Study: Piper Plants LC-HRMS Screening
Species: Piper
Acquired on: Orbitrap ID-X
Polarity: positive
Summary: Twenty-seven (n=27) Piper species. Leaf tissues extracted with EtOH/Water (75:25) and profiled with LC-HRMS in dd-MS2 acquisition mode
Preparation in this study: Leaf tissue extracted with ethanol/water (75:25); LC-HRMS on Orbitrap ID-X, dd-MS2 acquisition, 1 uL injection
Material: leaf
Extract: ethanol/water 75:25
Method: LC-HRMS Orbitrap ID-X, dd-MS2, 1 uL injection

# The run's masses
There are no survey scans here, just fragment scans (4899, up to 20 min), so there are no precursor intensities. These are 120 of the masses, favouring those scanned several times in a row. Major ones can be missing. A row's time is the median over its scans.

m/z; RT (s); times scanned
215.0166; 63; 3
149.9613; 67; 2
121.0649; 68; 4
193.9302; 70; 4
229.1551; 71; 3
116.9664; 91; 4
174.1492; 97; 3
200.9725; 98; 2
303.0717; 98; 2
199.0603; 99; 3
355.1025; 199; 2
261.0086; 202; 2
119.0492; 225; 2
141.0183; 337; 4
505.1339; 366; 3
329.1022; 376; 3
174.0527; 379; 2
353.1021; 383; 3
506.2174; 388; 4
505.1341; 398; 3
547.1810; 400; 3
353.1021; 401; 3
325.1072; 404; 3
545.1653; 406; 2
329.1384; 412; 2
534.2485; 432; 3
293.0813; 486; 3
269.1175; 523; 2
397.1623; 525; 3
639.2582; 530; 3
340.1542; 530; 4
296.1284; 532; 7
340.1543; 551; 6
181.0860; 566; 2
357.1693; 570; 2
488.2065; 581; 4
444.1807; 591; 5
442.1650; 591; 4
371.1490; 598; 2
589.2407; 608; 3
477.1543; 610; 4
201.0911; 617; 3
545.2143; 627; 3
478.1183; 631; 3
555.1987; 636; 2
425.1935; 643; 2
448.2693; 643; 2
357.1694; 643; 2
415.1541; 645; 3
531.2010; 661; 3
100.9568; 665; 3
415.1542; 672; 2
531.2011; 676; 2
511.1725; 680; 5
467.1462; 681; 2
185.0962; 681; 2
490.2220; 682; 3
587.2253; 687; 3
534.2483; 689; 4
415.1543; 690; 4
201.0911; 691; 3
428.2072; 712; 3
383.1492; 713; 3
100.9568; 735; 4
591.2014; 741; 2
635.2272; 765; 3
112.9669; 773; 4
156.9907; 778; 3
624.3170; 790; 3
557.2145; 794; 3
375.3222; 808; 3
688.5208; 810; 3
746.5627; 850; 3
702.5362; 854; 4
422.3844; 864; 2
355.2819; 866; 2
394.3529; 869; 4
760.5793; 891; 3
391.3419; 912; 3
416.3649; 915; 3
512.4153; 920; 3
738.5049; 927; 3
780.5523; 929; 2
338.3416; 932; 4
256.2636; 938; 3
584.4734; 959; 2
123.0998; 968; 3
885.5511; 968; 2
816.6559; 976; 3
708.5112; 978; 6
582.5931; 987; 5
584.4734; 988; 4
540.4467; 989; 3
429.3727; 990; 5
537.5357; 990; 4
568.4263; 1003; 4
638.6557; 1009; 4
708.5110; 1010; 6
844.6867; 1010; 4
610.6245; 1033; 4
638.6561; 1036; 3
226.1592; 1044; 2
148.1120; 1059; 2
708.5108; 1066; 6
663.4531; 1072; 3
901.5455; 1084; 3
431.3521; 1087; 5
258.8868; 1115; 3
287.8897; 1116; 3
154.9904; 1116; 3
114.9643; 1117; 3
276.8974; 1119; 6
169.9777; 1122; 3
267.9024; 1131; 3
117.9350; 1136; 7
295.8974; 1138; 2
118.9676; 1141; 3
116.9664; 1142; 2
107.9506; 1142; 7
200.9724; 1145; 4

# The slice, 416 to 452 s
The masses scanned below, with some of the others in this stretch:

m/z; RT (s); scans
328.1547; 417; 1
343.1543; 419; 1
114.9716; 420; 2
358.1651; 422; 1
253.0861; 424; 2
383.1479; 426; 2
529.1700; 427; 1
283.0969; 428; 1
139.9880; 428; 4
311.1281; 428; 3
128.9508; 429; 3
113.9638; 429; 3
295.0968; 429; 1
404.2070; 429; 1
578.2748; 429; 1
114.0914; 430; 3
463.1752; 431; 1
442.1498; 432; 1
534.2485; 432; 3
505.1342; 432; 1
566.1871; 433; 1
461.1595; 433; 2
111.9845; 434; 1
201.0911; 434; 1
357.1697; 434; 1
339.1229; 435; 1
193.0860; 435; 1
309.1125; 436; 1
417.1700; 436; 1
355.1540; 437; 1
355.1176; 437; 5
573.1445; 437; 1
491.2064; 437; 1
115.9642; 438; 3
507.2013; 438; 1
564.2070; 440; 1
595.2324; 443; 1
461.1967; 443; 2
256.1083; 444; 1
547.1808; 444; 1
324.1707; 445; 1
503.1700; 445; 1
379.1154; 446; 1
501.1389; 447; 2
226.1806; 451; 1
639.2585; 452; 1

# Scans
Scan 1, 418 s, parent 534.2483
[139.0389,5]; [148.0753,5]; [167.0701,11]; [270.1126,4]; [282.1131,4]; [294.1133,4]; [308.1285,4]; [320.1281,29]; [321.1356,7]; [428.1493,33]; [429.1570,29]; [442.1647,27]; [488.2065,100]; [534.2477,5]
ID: Likely formula C31H35NO7 ([M+H]+, ion C31H36NO7+). This scan alone may not settle the call.
Peaks:
  139.0389: C7H7O3+
  148.0753: C9H10NO+
  167.0701: C9H11O3+
  270.1126: C16H16NO3+
  282.1131: C17H16NO3+
  308.1285: C19H18NO3+
  320.1281: C20H18NO3+
  429.1570: C26H23NO5+•
  488.2065: C29H30NO6+ loss of C2H6O
  534.2477: C31H36NO7+ (precursor)

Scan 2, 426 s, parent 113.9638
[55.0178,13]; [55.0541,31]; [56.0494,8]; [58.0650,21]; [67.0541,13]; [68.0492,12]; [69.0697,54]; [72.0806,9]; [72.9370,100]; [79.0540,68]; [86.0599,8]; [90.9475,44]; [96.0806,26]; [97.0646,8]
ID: Likely iron adduct ion: FeC2H4NO+. This scan alone may not settle the call.

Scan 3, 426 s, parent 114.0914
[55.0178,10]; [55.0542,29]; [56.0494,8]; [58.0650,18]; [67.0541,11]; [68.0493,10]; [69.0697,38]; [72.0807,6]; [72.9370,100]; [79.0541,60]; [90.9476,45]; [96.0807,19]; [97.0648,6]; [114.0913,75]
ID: Likely formula C6H11NO ([M+H]+, ion C6H12NO+).
Chance of each structure:
  Caprolactam, OC1=NCCCCC1 as [M+H]+ (0.12)
  Aminocaproic acid, NCCCCCC(=O)O as [M+H-H2O]+ (0.04)
  Leucine, CC(C)CC(N)C(=O)O as [M+H-H2O]+ (0.04)
  3-iminohexan-2-one, CCCC(=N)C(C)=O as [M+H]+ (0.03)
  none of these (0.77)
Peaks:
  55.0178: C3H3O+ loss of C3H9N
  55.0542: C4H7+ loss of C2H5NO
  56.0494: C3H6N+ loss of C3H6O
  58.0650: C3H8N+ loss of C3H4O
  67.0541: C5H7+ loss of CH5NO
  68.0493: C4H6N+ loss of C2H6O
  69.0697: C5H9+ loss of CH3NO
  72.0807: C4H10N+ loss of C2H2O
  79.0541: C6H7+ loss of H2O + NH3
  96.0807: C6H10N+ loss of H2O
  97.0648: C6H9O+ loss of NH3
  114.0913: C6H12NO+ (precursor)

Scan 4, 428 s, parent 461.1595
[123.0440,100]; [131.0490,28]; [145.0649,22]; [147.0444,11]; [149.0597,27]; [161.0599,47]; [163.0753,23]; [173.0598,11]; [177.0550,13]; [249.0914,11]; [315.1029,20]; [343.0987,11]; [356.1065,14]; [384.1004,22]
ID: Ion formula probably C27H25O7+.
Peaks:
  123.0440: C7H7O2+
  131.0490: C9H7O+
  145.0649: C10H9O+
  147.0444: C9H7O2+
  149.0597: C9H9O2+
  161.0599: C10H9O2+
  163.0753: C10H11O2+
  173.0598: C11H9O2+
  177.0550: C10H9O3+
  249.0914: C17H13O2+

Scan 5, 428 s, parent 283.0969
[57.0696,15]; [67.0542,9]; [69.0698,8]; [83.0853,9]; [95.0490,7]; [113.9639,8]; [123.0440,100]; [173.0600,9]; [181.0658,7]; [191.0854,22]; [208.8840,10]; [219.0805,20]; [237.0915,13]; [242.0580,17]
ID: Composition C17H15O4+; not identified further.
Chance of each structure for C17H14O4 [M+H]+:
  Oc1ccc(C#CCC=Cc2ccc(O)c(O)c2)cc1O (0.17)
  O=C1C(=Cc2ccc(O)c(O)c2)CCc2cc(O)ccc21 (0.09)
  C=C1C=C(c2ccc(O)c(O)c2)Cc2cc(O)cc(O)c21 (0.08)
  none of these (0.66)
Peaks:
  67.0542: C5H7+
  69.0698: C5H9+
  95.0490: C6H7O+
  123.0440: C7H7O2+
  173.0600: C11H9O2+
  191.0854: C15H11+ loss of C2H4O4
  219.0805: C16H11O+ loss of CH2O2 + H2O
  237.0915: C16H13O2+ loss of CH2O2
  242.0580: C14H10O4+•

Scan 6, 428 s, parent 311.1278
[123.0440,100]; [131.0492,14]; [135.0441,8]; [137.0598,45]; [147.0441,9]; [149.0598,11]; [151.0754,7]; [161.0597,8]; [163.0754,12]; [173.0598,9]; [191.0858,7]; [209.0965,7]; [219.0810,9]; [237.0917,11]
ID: Composition C19H19O4+; not identified further.
Peaks:
  123.0440: C7H7O2+
  131.0492: C9H7O+
  135.0441: C8H7O2+
  137.0598: C8H9O2+
  147.0441: C9H7O2+
  149.0598: C9H9O2+
  151.0754: C9H11O2+
  161.0597: C10H9O2+
  163.0754: C10H11O2+
  173.0598: C11H9O2+
  191.0858: C15H11+
  209.0965: C15H13O+
  219.0810: C16H11O+ loss of C3H8O3
  237.0917: C16H13O2+ loss of C3H6O2

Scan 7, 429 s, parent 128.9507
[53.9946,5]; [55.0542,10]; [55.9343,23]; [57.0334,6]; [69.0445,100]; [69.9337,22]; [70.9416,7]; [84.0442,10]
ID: Ion formula probably C2H3Cl2O2+. The call may need more than this one scan. Some main peaks are unassigned, so the spectrum may be mixed.

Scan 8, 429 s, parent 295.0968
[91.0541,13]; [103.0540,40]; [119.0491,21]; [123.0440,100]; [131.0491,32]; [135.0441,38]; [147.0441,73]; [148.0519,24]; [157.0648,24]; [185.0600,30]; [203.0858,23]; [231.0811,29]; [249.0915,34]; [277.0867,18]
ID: Composition C18H15O4+; not identified further.
Peaks:
  91.0541: C7H7+
  103.0540: C8H7+
  119.0491: C8H7O+
  123.0440: C7H7O2+
  131.0491: C9H7O+
  135.0441: C8H7O2+
  147.0441: C9H7O2+
  148.0519: C9H8O2+•
  157.0648: C11H9O+
  185.0600: C12H9O2+
  203.0858: C16H11+ loss of C2H4O4
  231.0811: C17H11O+ loss of CH2O2 + H2O
  249.0915: C17H13O2+ loss of CH2O2

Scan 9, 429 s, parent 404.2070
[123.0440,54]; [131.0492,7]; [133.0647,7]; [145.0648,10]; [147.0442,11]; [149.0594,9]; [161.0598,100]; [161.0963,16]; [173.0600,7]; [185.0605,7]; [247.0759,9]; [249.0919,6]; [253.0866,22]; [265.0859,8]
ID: Likely formula C22H26O6 ([M+NH4]+, ion C22H30NO6+).
Peaks:
  123.0440: C7H7O2+
  131.0492: C9H7O+
  133.0647: C9H9O+
  145.0648: C10H9O+
  147.0442: C9H7O2+
  149.0594: C9H9O2+
  161.0598: C10H9O2+
  161.0963: C11H13O+
  173.0600: C11H9O2+
  185.0605: C12H9O2+

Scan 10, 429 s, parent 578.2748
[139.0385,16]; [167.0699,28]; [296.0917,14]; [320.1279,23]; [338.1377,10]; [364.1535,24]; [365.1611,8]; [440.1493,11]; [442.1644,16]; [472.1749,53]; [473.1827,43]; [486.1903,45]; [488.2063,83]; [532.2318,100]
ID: Ion formula probably C33H40NO8+.
Peaks:
  139.0385: C7H7O3+
  167.0699: C9H11O3+
  296.0917: C17H14NO4+
  320.1279: C20H18NO3+
  338.1377: C20H20NO4+
  364.1535: C22H22NO4+
  473.1827: C28H27NO6+•
  488.2063: C29H30NO6+ loss of C4H10O2
  532.2318: C31H34NO7+ loss of C2H6O

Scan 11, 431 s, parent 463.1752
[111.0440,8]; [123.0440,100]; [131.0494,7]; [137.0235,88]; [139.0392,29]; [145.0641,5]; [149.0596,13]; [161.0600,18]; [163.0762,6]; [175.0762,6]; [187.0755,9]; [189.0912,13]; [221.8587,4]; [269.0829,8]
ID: Ion formula probably C27H27O7+.
Peaks:
  111.0440: C6H7O2+
  123.0440: C7H7O2+
  131.0494: C9H7O+
  137.0235: C7H5O3+
  139.0392: C7H7O3+
  145.0641: C10H9O+
  149.0596: C9H9O2+
  161.0600: C10H9O2+
  187.0755: C12H11O2+
  189.0912: C12H13O2+

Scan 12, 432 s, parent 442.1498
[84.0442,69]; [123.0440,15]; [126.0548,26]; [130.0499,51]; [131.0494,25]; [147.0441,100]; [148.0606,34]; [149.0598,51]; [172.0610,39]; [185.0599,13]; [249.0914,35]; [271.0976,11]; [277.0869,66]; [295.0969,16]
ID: By mass alone: 148.0606 C5H10NO4+, 130.0499 C5H8NO3+, 126.0548 C6H8NO2+, 123.0440 C7H7O2+, 84.0442 C4H6NO+. Possible markers: 84.0442 (glutamate or glutamine fragment).

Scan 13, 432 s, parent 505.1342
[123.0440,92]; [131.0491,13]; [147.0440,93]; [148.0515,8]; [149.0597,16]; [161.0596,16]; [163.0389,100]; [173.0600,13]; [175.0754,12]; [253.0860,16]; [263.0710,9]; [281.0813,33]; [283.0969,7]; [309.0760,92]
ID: Likely formula C24H24O12 ([M+H]+, ion C24H25O12+).
Peaks:
  123.0440: C7H7O2+
  131.0491: C9H7O+
  147.0440: C9H7O2+
  149.0597: C9H9O2+
  161.0596: C10H9O2+
  163.0389: C9H7O3+
  173.0600: C11H9O2+
  175.0754: C11H11O2+
  253.0860: C16H13O3+
  281.0813: C17H13O4+
  283.0969: C17H15O4+
  309.0760: C18H13O5+

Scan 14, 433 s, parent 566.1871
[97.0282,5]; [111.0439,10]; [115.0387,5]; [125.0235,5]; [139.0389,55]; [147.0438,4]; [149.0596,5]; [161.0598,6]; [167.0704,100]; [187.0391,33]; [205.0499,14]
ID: Likely formula C26H28O13 ([M+NH4]+, ion C26H32NO13+).
Peaks:
  97.0282: C5H5O2+
  111.0439: C6H7O2+
  115.0387: C5H7O3+
  125.0235: C6H5O3+
  139.0389: C7H7O3+
  147.0438: C9H7O2+
  149.0596: C9H9O2+
  161.0598: C10H9O2+
  167.0704: C9H11O3+
  187.0391: C11H7O3+
  205.0499: C11H9O4+

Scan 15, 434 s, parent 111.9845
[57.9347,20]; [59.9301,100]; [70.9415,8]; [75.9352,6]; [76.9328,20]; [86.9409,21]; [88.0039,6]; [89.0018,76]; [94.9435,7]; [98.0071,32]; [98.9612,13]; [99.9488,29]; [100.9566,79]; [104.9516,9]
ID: Reads as inorganic or metal-containing ion.

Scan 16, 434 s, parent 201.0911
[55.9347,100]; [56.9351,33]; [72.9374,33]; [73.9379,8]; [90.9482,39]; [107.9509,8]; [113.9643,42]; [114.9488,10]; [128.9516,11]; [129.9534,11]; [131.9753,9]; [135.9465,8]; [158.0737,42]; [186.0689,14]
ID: Ion formula probably C13H13O2+. This scan alone may not settle the call. Some main peaks are unassigned, so the spectrum may be mixed.

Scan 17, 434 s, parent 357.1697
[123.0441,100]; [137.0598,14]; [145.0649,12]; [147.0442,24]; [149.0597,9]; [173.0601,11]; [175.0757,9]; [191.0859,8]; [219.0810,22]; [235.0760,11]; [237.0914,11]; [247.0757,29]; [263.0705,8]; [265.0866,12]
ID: Likely formula C21H24O5 ([M+H]+, ion C21H25O5+).
Peaks:
  123.0441: C7H7O2+
  137.0598: C8H9O2+
  145.0649: C10H9O+
  147.0442: C9H7O2+
  149.0597: C9H9O2+
  173.0601: C11H9O2+
  175.0757: C11H11O2+
  191.0859: C15H11+
  237.0914: C16H13O2+

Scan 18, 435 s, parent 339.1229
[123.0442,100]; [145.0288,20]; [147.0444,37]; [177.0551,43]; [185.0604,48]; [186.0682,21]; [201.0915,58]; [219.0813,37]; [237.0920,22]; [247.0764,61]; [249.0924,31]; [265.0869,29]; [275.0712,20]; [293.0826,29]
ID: Composition C20H19O5+; not identified further.
Peaks:
  123.0442: C7H7O2+
  145.0288: C9H5O2+
  147.0444: C9H7O2+
  177.0551: C10H9O3+
  185.0604: C12H9O2+
  186.0682: C12H10O2+•
  201.0915: C13H13O2+

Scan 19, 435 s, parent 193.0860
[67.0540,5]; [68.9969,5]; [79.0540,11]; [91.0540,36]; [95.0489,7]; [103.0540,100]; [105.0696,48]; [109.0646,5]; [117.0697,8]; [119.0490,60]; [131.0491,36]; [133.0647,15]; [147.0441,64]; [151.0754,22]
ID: Composition C11H13O3+; not identified further.
Peaks:
  67.0540: C5H7+
  68.9969: C3HO2+
  79.0540: C6H7+
  91.0540: C7H7+
  95.0489: C6H7O+ loss of C5H6O2
  103.0540: C8H7+ loss of C3H6O3
  105.0696: C8H9+ loss of C3H4O3
  109.0646: C7H9O+ loss of C4H4O2
  117.0697: C9H9+ loss of C2H4O3
  119.0490: C8H7O+ loss of C3H6O2
  131.0491: C9H7O+ loss of C2H6O2
  133.0647: C9H9O+ loss of C2H4O2
  147.0441: C9H7O2+ loss of C2H6O
  151.0754: C9H11O2+ loss of C2H2O

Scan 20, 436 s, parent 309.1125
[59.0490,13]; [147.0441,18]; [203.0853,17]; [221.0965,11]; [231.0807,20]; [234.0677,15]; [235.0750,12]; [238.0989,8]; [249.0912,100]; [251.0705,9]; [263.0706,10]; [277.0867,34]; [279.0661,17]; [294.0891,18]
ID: Composition C19H17O4+; not identified further.
Peaks:
  59.0490: C3H7O+
  147.0441: C9H7O2+
  203.0853: C16H11+
  221.0965: C16H13O+ loss of C3H4O3
  231.0807: C17H11O+ loss of C2H6O3
  234.0677: C16H10O2+•
  235.0750: C16H11O2+ loss of C3H6O2
  249.0912: C17H13O2+ loss of C2H4O2
  251.0705: C16H11O3+ loss of C3H6O
  263.0706: C17H11O3+ loss of C2H6O
  294.0891: C18H14O4+•

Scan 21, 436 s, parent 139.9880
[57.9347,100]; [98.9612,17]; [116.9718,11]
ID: Reads as inorganic or metal-containing ion.

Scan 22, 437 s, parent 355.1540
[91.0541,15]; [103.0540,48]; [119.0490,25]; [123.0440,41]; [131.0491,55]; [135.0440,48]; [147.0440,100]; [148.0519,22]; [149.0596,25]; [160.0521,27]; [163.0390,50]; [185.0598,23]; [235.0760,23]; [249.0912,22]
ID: Ion formula probably C21H23O5+.
Peaks:
  91.0541: C7H7+
  103.0540: C8H7+
  119.0490: C8H7O+
  123.0440: C7H7O2+
  131.0491: C9H7O+
  135.0440: C8H7O2+
  147.0440: C9H7O2+
  148.0519: C9H8O2+•
  149.0596: C9H9O2+
  160.0521: C10H8O2+•
  163.0390: C9H7O3+
  185.0598: C12H9O2+
  235.0760: C16H11O2+
  249.0912: C17H13O2+

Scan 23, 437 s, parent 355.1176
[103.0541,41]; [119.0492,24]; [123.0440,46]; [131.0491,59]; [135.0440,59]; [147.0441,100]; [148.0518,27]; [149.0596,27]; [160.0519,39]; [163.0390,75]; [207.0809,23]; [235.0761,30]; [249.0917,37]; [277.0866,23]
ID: Composition C20H19O6+; not identified further.
Peaks:
  103.0541: C8H7+
  119.0492: C8H7O+
  123.0440: C7H7O2+
  131.0491: C9H7O+
  135.0440: C8H7O2+
  147.0441: C9H7O2+
  148.0518: C9H8O2+•
  149.0596: C9H9O2+
  160.0519: C10H8O2+•
  163.0390: C9H7O3+
  207.0809: C15H11O+
  235.0761: C16H11O2+

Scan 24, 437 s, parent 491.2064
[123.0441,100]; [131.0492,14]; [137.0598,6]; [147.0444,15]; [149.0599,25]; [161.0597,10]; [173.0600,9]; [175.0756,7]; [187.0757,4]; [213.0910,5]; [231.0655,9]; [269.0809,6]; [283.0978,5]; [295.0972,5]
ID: Ranked ion formulas (unconfirmed): C29H31O7+ 0.88. Under C29H31O7+: fragment formulas: 295.0972 C18H15O4+, 269.0809 C16H13O4+, 231.0655 C13H11O4+, 213.0910 C14H13O2+, 187.0757 C12H11O2+, 175.0756 C11H11O2+, 173.0600 C11H9O2+, 161.0597 C10H9O2+, 149.0599 C9H9O2+, 147.0444 C9H7O2+, 137.0598 C8H9O2+, 131.0492 C9H7O+, 123.0441 C7H7O2+.

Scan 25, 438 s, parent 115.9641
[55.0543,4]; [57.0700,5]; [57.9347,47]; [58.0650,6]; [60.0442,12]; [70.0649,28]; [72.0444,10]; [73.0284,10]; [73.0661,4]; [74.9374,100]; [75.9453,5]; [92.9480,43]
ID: Likely nickel adduct ion: NiC2H4NO+.

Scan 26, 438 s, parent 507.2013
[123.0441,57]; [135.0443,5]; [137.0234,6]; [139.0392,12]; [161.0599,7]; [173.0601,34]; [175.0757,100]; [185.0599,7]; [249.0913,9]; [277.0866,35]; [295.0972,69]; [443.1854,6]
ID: Composition C29H31O8+; not identified further.
Peaks:
  123.0441: C7H7O2+
  135.0443: C8H7O2+
  137.0234: C7H5O3+
  139.0392: C7H7O3+
  161.0599: C10H9O2+
  173.0601: C11H9O2+
  175.0757: C11H11O2+
  185.0599: C12H9O2+
  249.0913: C17H13O2+
  277.0866: C18H13O3+
  295.0972: C18H15O4+
  443.1854: C28H27O5+ loss of CH2O2 + H2O

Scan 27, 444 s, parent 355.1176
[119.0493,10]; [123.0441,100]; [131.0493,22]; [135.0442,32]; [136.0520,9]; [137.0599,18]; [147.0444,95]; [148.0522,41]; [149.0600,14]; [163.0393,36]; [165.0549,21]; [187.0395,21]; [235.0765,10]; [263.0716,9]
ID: Likely formula C20H18O6 ([M+H]+, ion C20H19O6+).
Peaks:
  119.0493: C8H7O+
  123.0441: C7H7O2+
  131.0493: C9H7O+
  135.0442: C8H7O2+
  137.0599: C8H9O2+
  147.0444: C9H7O2+
  148.0522: C9H8O2+•
  149.0600: C9H9O2+
  163.0393: C9H7O3+
  165.0549: C9H9O3+
  187.0395: C11H7O3+

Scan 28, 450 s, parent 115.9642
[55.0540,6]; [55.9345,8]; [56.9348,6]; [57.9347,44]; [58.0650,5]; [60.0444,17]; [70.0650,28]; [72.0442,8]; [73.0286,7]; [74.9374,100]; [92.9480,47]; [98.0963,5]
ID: Likely nickel adduct ion: NiC2H4NO+.

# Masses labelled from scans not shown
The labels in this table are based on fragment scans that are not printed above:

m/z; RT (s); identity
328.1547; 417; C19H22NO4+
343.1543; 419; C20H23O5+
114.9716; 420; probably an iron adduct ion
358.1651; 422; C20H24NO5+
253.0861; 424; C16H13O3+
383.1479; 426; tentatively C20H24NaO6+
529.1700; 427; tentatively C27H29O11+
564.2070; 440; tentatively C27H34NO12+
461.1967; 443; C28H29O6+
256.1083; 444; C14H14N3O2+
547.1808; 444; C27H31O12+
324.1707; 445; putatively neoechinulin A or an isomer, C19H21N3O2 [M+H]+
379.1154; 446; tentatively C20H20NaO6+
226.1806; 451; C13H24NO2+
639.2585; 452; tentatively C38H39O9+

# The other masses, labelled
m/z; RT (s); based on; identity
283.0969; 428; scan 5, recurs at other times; C17H15O4+ (perhaps background, or a peak's tail)
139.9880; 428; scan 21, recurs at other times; probably an inorganic or metal-containing ion (perhaps background, or a peak's tail)
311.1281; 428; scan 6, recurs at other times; C19H19O4+ (perhaps background, or a peak's tail)
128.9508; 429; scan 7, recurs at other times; tentatively C2H3Cl2O2+ (the spectrum may be mixed) (perhaps background, or a peak's tail)
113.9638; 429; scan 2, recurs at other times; probably an iron adduct ion (perhaps background, or a peak's tail)
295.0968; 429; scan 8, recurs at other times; C18H15O4+ (perhaps background, or a peak's tail)
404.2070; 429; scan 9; probably C22H26O6 [M+NH4]+
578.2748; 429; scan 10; tentatively C33H40NO8+
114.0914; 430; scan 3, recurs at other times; probably C6H11NO [M+H]+ (perhaps background, or a peak's tail)
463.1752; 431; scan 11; tentatively C27H27O7+
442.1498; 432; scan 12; no label
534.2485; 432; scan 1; probably C31H35NO7 [M+H]+
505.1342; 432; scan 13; probably C24H24O12 [M+H]+
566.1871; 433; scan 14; probably C26H28O13 [M+NH4]+
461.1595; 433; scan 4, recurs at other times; tentatively C27H25O7+ (perhaps background, or a peak's tail)
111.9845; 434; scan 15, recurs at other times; probably an inorganic or metal-containing ion (perhaps background, or a peak's tail)
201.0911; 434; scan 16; tentatively C13H13O2+ (the spectrum may be mixed)
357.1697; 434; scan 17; probably C21H24O5 [M+H]+
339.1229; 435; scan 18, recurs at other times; C20H19O5+ (perhaps background, or a peak's tail)
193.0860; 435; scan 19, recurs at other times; C11H13O3+ (perhaps background, or a peak's tail)
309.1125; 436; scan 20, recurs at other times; C19H17O4+ (perhaps background, or a peak's tail)
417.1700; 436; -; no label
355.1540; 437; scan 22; tentatively C21H23O5+
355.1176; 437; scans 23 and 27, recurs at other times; probably C20H18O6 [M+H]+ (perhaps background, or a peak's tail)
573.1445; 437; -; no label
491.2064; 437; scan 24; no label
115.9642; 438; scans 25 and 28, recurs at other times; probably a nickel adduct ion (perhaps background, or a peak's tail)
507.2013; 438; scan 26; C29H31O8+
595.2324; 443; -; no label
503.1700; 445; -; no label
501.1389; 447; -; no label